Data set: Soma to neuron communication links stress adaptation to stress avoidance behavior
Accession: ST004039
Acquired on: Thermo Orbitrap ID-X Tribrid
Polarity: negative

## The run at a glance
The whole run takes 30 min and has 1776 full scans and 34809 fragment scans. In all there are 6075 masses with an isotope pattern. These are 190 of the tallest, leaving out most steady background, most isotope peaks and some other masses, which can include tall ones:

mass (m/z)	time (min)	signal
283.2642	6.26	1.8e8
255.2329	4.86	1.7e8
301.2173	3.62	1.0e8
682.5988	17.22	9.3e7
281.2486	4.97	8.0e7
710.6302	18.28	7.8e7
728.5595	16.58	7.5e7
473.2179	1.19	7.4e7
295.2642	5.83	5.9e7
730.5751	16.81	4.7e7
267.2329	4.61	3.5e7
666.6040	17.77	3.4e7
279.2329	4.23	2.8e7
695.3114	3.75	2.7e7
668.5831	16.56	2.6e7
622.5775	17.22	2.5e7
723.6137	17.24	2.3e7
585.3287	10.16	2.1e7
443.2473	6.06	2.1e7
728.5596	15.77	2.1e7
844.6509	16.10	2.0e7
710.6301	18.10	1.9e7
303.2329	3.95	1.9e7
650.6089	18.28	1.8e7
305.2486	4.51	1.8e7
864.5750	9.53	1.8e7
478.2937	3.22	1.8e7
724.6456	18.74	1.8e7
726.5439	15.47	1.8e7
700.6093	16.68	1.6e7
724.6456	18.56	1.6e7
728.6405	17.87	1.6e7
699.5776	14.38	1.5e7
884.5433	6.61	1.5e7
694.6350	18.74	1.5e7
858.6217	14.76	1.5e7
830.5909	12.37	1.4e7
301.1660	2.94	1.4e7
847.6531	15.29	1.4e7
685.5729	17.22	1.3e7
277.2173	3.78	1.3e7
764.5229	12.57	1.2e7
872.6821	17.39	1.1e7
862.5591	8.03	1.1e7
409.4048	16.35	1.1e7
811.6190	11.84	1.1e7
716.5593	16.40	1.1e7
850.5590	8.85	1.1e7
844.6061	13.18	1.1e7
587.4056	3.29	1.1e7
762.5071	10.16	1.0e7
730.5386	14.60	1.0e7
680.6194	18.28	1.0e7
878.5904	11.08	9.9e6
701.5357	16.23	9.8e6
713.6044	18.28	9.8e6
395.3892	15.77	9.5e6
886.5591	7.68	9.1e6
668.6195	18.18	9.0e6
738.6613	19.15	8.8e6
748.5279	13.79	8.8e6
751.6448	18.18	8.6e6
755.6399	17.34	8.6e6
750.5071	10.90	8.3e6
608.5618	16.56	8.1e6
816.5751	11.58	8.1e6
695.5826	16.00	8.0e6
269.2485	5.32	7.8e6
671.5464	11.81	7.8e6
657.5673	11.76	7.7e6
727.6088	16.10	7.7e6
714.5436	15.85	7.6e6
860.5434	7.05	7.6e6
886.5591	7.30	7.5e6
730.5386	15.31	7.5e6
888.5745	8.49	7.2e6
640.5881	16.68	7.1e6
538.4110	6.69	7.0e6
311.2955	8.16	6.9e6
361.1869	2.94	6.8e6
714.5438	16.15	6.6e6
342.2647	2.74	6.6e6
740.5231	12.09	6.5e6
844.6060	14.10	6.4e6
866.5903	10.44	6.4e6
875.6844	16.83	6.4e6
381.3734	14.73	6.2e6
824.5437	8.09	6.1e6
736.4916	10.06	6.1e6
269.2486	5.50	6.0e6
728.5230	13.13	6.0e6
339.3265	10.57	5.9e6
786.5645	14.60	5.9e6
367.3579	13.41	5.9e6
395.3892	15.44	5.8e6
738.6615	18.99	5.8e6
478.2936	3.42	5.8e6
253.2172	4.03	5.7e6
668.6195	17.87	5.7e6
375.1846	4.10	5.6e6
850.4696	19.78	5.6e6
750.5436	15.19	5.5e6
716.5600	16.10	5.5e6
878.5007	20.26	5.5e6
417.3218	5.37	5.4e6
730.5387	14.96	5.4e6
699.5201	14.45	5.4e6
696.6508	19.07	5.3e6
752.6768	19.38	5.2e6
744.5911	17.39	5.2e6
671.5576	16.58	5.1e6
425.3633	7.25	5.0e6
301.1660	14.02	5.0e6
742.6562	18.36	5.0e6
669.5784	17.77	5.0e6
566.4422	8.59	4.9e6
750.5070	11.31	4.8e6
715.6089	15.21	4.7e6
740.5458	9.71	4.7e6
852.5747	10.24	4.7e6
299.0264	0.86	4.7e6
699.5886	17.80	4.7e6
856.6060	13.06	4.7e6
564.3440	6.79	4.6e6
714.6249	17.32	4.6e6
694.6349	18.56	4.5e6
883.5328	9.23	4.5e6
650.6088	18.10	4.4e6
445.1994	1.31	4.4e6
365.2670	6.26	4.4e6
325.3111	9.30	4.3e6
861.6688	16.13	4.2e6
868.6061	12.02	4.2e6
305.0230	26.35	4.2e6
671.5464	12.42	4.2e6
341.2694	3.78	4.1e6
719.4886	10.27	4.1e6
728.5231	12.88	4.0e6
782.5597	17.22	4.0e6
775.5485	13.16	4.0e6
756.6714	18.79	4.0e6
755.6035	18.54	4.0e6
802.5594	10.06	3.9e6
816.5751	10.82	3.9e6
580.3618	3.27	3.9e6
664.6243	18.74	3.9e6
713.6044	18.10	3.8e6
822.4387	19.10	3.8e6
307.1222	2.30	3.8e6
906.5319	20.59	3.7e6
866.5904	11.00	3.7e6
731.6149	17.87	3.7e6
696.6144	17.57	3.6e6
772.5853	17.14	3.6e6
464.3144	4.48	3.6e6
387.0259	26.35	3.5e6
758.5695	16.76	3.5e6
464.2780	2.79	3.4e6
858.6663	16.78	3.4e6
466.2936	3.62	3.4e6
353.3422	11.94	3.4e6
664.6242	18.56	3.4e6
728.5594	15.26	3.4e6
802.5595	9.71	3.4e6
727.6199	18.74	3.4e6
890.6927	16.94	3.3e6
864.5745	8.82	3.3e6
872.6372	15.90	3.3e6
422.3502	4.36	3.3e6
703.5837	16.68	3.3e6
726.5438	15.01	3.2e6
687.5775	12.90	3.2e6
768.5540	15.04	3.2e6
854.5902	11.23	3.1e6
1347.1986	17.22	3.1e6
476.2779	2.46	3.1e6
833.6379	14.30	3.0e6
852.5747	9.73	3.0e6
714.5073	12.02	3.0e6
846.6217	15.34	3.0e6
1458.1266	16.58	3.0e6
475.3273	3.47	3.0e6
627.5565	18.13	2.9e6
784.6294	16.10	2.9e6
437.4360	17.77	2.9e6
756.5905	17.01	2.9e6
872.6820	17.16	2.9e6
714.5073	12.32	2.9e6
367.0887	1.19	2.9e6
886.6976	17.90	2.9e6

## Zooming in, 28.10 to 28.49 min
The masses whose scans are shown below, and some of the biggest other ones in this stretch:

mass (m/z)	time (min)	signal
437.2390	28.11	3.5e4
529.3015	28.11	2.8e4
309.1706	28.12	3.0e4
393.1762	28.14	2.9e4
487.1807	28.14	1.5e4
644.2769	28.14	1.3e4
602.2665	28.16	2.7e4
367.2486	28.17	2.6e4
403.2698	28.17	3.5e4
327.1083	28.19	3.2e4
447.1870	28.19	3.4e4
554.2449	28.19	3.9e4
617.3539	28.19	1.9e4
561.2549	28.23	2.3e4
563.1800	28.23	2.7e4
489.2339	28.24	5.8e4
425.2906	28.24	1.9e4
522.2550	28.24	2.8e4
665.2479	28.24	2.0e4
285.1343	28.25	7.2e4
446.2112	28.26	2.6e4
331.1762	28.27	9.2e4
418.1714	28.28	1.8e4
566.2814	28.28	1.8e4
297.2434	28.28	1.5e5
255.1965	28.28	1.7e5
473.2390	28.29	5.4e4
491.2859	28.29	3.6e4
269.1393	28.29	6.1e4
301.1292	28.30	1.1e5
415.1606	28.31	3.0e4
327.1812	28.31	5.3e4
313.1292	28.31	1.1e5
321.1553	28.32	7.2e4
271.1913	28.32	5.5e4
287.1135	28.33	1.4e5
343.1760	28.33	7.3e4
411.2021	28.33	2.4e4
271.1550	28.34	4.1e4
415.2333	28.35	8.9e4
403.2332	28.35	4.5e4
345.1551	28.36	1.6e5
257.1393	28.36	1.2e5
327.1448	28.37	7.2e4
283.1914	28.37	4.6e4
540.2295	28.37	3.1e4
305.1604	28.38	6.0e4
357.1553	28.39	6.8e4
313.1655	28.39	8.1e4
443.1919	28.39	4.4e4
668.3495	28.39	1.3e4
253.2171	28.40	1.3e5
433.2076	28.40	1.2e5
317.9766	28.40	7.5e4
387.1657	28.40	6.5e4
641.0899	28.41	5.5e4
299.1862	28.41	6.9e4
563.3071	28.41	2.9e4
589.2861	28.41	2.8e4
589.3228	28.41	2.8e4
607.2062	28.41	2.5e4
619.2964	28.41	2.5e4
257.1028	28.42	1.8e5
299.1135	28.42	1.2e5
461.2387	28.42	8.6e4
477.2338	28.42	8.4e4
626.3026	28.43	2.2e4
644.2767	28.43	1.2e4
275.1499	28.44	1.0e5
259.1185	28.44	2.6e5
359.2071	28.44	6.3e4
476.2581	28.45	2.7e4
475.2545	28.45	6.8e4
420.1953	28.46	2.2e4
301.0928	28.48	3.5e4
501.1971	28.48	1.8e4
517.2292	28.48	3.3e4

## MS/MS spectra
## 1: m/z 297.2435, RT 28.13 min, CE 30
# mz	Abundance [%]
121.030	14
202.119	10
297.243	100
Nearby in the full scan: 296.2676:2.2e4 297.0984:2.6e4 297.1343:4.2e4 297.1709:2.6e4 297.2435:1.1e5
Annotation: Composition C18H33O3-; not identified further. A better scan would help confirm this. The spectrum may be mixed.

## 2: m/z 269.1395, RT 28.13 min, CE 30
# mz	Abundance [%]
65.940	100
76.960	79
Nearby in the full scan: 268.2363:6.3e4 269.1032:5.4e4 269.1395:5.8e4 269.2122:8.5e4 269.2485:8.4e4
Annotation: Ion formula probably C14H21O5-. A better scan would help confirm this. The spectrum may be mixed.

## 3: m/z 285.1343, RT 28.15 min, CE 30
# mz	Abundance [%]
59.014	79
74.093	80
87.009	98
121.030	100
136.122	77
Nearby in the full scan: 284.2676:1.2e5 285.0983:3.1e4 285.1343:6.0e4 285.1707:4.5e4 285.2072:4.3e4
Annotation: Ion formula probably C14H21O6-. (p = 0.64) The spectrum may be mixed.
Peak formulas, by exact mass: m/z 121.030 C7H5O2- | m/z 87.009 C3H3O3- | m/z 59.014 C2H3O2-

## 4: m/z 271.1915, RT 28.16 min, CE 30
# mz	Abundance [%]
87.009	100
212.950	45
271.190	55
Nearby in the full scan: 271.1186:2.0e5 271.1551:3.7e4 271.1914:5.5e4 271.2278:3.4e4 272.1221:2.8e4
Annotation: Composition C15H27O4-; not identified further. A better scan would help confirm this. (p = 0.97) The spectrum may be mixed.
Peak formulas, by exact mass: m/z 271.190 C15H27O4- precursor | m/z 87.009 C3H3O3-

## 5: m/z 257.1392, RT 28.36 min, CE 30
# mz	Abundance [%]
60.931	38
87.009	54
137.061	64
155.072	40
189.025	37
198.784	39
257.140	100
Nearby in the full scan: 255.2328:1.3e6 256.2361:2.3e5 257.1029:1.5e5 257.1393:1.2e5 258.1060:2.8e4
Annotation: Ion formula probably C13H21O5-. (p = 0.81) The spectrum may be mixed.
Peak formulas, by exact mass: m/z 257.140 C13H21O5- precursor | m/z 155.072 C8H11O3- | m/z 137.061 C8H9O2- | m/z 87.009 C3H3O3-

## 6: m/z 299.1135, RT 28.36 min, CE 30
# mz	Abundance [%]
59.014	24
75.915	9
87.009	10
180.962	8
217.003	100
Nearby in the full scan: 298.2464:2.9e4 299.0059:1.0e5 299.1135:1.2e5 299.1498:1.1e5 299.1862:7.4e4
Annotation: Ion formula probably C14H19O7-. Another ion of the same compound would help confirm this. Much of the strong signal is not assigned to this ion. The spectrum may be mixed.

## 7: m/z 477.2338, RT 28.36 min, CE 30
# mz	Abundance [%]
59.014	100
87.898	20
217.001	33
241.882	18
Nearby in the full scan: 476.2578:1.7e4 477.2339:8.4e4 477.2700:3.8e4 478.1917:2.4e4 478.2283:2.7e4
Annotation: Ion formula probably C22H37O11-. (p = 0.64).
Peak formulas, by exact mass: m/z 59.014 C2H3O2-

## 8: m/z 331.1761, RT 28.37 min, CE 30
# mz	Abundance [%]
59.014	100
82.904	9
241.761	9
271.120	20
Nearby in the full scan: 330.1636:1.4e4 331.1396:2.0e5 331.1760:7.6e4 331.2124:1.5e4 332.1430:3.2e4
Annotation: Ion formula probably C16H27O7-. (p = 0.85) The spectrum may be mixed.
Peak formulas, by exact mass: m/z 271.120 C13H19O6- (C3H8O lost) | m/z 59.014 C2H3O2-

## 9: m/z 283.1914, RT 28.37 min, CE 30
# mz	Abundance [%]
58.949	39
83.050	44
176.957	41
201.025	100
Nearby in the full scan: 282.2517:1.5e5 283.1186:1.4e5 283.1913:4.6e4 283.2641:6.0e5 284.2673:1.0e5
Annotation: Composition C16H27O4-; not identified further. A better scan would help confirm this. The spectrum may be mixed.

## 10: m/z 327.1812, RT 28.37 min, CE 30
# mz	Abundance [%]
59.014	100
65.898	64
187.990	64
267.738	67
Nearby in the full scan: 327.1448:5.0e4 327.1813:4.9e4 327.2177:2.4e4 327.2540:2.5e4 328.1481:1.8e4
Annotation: Ion formula probably C17H27O6-. A better scan would help confirm this. The spectrum may be mixed.

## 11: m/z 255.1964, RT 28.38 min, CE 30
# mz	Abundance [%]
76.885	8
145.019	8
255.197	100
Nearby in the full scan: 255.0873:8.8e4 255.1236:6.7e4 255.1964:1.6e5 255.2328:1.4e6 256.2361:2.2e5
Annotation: Ion formula probably C15H27O3-. A better scan would help confirm this. The spectrum may be mixed.

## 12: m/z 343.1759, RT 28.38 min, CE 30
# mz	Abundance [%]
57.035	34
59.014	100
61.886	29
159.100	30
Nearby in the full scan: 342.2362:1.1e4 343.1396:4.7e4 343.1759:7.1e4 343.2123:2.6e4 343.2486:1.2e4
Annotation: Composition C17H27O7-; not identified further. (p = 0.93).
Peak formulas, by exact mass: m/z 59.014 C2H3O2- | m/z 57.035 C3H5O-

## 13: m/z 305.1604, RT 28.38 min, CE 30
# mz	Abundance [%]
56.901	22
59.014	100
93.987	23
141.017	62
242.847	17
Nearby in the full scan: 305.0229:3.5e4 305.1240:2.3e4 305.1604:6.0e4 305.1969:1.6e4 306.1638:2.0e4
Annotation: Ion formula probably C14H25O7-. A better scan would help confirm this. Much of the strong signal is not assigned to this ion. The spectrum may be mixed.

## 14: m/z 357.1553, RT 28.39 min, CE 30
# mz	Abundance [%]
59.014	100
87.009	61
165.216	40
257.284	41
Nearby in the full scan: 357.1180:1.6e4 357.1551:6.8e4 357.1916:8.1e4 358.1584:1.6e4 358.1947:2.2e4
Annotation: Ion formula probably C17H25O8-. (p = 0.85) The spectrum may be mixed.
Peak formulas, by exact mass: m/z 87.009 C3H3O3- | m/z 59.014 C2H3O2-

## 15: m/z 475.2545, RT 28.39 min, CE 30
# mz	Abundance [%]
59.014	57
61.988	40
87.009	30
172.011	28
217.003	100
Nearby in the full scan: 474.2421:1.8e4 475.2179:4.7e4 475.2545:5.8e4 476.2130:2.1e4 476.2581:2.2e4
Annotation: Ion formula probably C23H39O10-. Another ion of the same compound would help confirm this. Much of the strong signal is not assigned to this ion. The spectrum may be mixed.

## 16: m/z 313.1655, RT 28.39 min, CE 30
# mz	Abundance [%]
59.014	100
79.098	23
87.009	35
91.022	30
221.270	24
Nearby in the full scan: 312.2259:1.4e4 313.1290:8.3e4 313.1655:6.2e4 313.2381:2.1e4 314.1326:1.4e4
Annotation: Ion formula probably C16H25O6-. (p = 0.85) The spectrum may be mixed.
Peak formulas, by exact mass: m/z 87.009 C3H3O3- | m/z 59.014 C2H3O2-

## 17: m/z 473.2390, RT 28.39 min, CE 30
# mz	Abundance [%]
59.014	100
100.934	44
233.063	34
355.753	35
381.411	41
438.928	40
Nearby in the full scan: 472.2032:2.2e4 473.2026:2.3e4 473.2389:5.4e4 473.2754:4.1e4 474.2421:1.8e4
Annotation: Ion formula probably C23H37O10-. Another ion of the same compound would help confirm this. Much of the strong signal is not assigned to this ion. The spectrum may be mixed.

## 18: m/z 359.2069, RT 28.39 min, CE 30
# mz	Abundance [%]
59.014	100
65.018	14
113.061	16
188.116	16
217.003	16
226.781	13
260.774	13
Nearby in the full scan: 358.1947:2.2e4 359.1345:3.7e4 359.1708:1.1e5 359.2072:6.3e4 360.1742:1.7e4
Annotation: Ion formula probably C18H31O7-. (p = 0.65) The spectrum may be mixed.
Peak formulas, by exact mass: m/z 113.061 C6H9O2- | m/z 59.014 C2H3O2-

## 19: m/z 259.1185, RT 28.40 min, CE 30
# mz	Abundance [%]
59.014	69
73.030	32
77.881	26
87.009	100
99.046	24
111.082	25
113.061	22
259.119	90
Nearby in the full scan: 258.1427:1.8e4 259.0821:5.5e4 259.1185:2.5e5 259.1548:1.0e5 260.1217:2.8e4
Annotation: Composition C12H19O6-; not identified further. (p = 1.00).
Peak formulas, by exact mass: m/z 259.119 C12H19O6- precursor | m/z 113.061 C6H9O2- | m/z 111.082 C7H11O- | m/z 99.046 C5H7O2- | m/z 87.009 C3H3O3- | m/z 73.030 C3H5O2- | m/z 59.014 C2H3O2-

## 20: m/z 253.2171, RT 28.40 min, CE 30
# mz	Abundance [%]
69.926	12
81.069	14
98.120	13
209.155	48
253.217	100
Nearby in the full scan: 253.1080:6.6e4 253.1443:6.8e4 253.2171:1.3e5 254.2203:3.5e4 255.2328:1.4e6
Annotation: Likely formula C16H30O2 ([M-H]-, ion C16H29O2-). (p = 0.78) The spectrum may be mixed.
Peak formulas, by exact mass: m/z 253.217 C16H29O2- precursor | m/z 209.155 C13H21O2- (C3H8 lost)

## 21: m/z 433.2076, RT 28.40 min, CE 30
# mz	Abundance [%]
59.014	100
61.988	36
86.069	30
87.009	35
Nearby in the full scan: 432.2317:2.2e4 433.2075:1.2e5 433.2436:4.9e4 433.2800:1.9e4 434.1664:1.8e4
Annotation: Ion formula probably C20H33O10-. (p = 0.51).
Peak formulas, by exact mass: m/z 87.009 C3H3O3- | m/z 59.014 C2H3O2-

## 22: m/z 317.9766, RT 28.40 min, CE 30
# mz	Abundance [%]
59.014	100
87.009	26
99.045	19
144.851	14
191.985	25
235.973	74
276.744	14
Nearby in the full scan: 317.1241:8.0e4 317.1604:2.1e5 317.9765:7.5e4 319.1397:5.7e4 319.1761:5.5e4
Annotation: Reads as salt cluster ion (C6H11NO8PNaK-). A better scan would help confirm this. (p = 0.85) The spectrum may be mixed.

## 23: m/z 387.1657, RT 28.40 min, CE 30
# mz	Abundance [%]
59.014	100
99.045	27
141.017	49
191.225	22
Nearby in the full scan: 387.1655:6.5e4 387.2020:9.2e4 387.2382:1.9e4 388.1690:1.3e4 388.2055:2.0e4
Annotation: Composition C18H27O9-; not identified further. (p = 0.92).
Peak formulas, by exact mass: m/z 99.045 C5H7O2- | m/z 59.014 C2H3O2-

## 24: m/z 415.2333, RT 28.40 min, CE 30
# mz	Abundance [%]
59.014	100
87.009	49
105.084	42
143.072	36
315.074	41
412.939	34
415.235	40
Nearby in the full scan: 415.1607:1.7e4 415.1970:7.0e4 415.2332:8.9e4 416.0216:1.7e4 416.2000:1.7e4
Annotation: Ion formula probably C21H35O8-. (p = 0.59) The spectrum may be mixed.
Peak formulas, by exact mass: m/z 415.235 C21H35O8- precursor | m/z 143.072 C7H11O3- | m/z 87.009 C3H3O3- | m/z 59.014 C2H3O2-

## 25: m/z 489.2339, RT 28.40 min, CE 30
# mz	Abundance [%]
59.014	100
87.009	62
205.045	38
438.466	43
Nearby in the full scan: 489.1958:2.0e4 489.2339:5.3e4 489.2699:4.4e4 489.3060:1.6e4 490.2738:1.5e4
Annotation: Ion formula probably C23H37O11-. Another ion of the same compound would help confirm this. (p = 0.75) The spectrum may be mixed.
Peak formulas, by exact mass: m/z 87.009 C3H3O3- | m/z 59.014 C2H3O2-

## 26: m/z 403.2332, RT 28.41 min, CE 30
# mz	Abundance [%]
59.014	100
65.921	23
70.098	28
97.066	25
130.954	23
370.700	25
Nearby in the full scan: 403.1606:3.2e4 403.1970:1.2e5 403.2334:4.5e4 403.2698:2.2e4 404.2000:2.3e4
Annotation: Ion formula probably C20H35O8-. (p = 0.79) The spectrum may be mixed.
Peak formulas, by exact mass: m/z 97.066 C6H9O- | m/z 59.014 C2H3O2-

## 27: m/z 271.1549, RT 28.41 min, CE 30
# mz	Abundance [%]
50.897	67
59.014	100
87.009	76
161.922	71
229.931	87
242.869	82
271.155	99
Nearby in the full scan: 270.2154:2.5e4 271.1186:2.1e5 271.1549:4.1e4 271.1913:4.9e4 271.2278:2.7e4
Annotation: Ion formula probably C14H23O5-. A better scan would help confirm this. The spectrum may be mixed.

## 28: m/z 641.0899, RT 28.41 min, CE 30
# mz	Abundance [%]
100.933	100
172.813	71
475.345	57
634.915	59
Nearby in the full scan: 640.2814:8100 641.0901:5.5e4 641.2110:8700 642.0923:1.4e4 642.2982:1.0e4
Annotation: Likely inorganic or metal-containing ion. (p = 0.65)

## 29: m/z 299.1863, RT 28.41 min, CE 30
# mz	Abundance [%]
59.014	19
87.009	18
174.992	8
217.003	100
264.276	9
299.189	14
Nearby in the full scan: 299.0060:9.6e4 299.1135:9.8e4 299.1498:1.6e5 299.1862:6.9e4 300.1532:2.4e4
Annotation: Ion formula probably C16H27O5-. Another ion of the same compound would help confirm this. Much of the strong signal is not assigned to this ion. The spectrum may be mixed.

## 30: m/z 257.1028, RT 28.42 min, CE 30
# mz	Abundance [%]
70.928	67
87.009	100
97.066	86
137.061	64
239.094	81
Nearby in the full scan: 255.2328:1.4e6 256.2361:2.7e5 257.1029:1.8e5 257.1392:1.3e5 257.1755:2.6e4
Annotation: Composition C12H17O6-; not identified further. (p = 0.95).
Peak formulas, by exact mass: m/z 137.061 C8H9O2- | m/z 97.066 C6H9O- | m/z 87.009 C3H3O3-

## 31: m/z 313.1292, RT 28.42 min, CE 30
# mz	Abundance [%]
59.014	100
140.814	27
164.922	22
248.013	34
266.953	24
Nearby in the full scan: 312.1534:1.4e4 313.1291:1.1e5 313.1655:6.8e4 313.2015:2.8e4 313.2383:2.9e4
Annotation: Ion formula probably C15H21O7-. A better scan would help confirm this. The spectrum may be mixed.

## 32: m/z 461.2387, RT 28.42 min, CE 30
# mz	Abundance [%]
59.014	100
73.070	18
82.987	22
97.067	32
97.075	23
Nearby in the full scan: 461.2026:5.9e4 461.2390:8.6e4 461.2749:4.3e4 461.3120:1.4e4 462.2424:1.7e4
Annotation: Composition C22H37O10-; not identified further. (p = 0.95).
Peak formulas, by exact mass: m/z 97.067 C6H9O- | m/z 59.014 C2H3O2-

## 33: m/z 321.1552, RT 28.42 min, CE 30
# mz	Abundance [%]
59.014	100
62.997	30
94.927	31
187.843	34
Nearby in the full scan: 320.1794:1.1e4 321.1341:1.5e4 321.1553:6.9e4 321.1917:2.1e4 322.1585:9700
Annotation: Composition C14H25O8-; not identified further. (p = 0.90).
Peak formulas, by exact mass: m/z 59.014 C2H3O2-

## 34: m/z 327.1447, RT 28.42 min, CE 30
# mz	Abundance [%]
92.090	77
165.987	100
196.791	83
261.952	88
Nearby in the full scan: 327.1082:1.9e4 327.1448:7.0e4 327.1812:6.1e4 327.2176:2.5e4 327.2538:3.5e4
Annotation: Ion formula probably C16H23O7-. A better scan would help confirm this. Much of the strong signal is not assigned to this ion. The spectrum may be mixed.

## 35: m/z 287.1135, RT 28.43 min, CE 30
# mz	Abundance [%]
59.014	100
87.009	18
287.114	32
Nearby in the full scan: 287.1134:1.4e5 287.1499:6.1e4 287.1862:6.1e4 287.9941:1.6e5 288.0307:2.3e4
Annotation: Composition C13H19O7-; not identified further. (p = 0.96).
Peak formulas, by exact mass: m/z 287.114 C13H19O7- precursor | m/z 87.009 C3H3O3- | m/z 59.014 C2H3O2-

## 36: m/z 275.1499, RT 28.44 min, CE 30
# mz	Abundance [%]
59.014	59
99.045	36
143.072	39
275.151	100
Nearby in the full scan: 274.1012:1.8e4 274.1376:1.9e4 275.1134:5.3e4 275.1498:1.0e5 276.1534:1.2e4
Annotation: Composition C13H23O6-; not identified further. (p = 0.98).
Peak formulas, by exact mass: m/z 275.151 C13H23O6- precursor | m/z 143.072 C7H11O3- | m/z 99.045 C5H7O2- | m/z 59.014 C2H3O2-

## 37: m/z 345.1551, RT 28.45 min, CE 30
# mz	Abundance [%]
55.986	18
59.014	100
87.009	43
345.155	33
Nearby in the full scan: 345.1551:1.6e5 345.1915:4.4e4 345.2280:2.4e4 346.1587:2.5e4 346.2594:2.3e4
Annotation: Composition C16H25O8-; not identified further. (p = 0.90).
Peak formulas, by exact mass: m/z 345.155 C16H25O8- precursor | m/z 87.009 C3H3O3- | m/z 59.014 C2H3O2-

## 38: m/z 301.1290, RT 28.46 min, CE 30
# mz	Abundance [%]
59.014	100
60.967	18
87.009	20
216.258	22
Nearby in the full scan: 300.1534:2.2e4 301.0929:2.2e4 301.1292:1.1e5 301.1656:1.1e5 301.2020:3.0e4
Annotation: Composition C14H21O7-; not identified further. (p = 0.90).
Peak formulas, by exact mass: m/z 87.009 C3H3O3- | m/z 59.014 C2H3O2-

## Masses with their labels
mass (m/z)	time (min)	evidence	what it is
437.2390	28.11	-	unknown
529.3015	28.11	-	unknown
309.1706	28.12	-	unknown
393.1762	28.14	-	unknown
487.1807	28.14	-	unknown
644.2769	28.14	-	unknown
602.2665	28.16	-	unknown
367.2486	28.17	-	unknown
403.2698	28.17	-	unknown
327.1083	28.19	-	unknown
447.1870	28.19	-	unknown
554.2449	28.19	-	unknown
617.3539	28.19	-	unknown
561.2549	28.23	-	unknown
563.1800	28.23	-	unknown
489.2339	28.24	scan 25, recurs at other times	tentatively C23H37O11- (the spectrum may be mixed) (perhaps background, or a peak's tail)
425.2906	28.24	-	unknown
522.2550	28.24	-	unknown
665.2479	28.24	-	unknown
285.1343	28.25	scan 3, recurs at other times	tentatively C14H21O6- (the spectrum may be mixed) (perhaps background, or a peak's tail)
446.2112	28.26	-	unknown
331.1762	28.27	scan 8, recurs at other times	tentatively C16H27O7- (the spectrum may be mixed) (perhaps background, or a peak's tail)
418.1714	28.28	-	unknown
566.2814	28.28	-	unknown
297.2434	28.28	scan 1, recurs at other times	probably C18H33O3- (the spectrum may be mixed) (perhaps background, or a peak's tail)
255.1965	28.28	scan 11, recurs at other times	tentatively C15H27O3- (the spectrum may be mixed) (perhaps background, or a peak's tail)
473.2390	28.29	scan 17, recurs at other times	tentatively C23H37O10- (the spectrum may be mixed) (perhaps background, or a peak's tail)
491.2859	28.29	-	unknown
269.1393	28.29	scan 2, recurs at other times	tentatively C14H21O5- (the spectrum may be mixed) (perhaps background, or a peak's tail)
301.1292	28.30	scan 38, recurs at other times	C14H21O7- (perhaps background, or a peak's tail)
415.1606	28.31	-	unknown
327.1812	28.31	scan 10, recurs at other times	tentatively C17H27O6- (the spectrum may be mixed) (perhaps background, or a peak's tail)
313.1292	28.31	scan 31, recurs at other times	tentatively C15H21O7- (the spectrum may be mixed) (perhaps background, or a peak's tail)
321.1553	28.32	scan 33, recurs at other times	C14H25O8- (perhaps background, or a peak's tail)
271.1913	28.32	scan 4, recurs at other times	probably C15H27O4- (the spectrum may be mixed) (perhaps background, or a peak's tail)
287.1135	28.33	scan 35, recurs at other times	C13H19O7- (perhaps background, or a peak's tail)
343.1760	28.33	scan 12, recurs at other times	C17H27O7- (perhaps background, or a peak's tail)
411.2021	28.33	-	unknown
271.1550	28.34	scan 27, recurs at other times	tentatively C14H23O5- (the spectrum may be mixed) (perhaps background, or a peak's tail)
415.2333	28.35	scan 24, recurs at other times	tentatively C21H35O8- (the spectrum may be mixed) (perhaps background, or a peak's tail)
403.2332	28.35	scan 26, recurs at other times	tentatively C20H35O8- (the spectrum may be mixed) (perhaps background, or a peak's tail)
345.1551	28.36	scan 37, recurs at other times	C16H25O8- (perhaps background, or a peak's tail)
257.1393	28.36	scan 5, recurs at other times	tentatively C13H21O5- (the spectrum may be mixed) (perhaps background, or a peak's tail)
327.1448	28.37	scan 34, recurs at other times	tentatively C16H23O7- (the spectrum may be mixed) (perhaps background, or a peak's tail)
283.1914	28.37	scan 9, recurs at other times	probably C16H27O4- (the spectrum may be mixed) (perhaps background, or a peak's tail)
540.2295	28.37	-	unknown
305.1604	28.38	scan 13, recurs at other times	tentatively C14H25O7- (the spectrum may be mixed) (perhaps background, or a peak's tail)
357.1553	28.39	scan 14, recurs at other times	tentatively C17H25O8- (the spectrum may be mixed) (perhaps background, or a peak's tail)
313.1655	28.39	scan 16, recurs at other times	tentatively C16H25O6- (the spectrum may be mixed) (perhaps background, or a peak's tail)
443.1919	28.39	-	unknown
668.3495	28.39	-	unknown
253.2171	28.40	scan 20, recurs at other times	probably C16H30O2 [M-H]- (the spectrum may be mixed) (perhaps background, or a peak's tail)
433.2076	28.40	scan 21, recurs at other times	tentatively C20H33O10- (perhaps background, or a peak's tail)
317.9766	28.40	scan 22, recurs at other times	probably a salt cluster ion (perhaps background, or a peak's tail)
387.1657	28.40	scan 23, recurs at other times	C18H27O9- (perhaps background, or a peak's tail)
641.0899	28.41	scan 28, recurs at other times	probably an inorganic or metal-containing ion (perhaps background, or a peak's tail)
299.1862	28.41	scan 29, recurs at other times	tentatively C16H27O5- (the spectrum may be mixed) (perhaps background, or a peak's tail)
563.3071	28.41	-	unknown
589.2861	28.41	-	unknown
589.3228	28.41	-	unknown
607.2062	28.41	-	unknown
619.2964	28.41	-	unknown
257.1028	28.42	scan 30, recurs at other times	C12H17O6- (perhaps background, or a peak's tail)
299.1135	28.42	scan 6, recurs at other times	tentatively C14H19O7- (the spectrum may be mixed) (perhaps background, or a peak's tail)
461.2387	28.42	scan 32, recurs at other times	C22H37O10- (perhaps background, or a peak's tail)
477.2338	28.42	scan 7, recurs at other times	tentatively C22H37O11- (perhaps background, or a peak's tail)
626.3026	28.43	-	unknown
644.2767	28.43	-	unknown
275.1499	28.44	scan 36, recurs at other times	C13H23O6- (perhaps background, or a peak's tail)
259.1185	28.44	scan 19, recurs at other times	C12H19O6- (perhaps background, or a peak's tail)
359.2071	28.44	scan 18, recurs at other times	tentatively C18H31O7- (the spectrum may be mixed) (perhaps background, or a peak's tail)
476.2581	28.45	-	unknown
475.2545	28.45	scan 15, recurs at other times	tentatively C23H39O10- (the spectrum may be mixed) (perhaps background, or a peak's tail)
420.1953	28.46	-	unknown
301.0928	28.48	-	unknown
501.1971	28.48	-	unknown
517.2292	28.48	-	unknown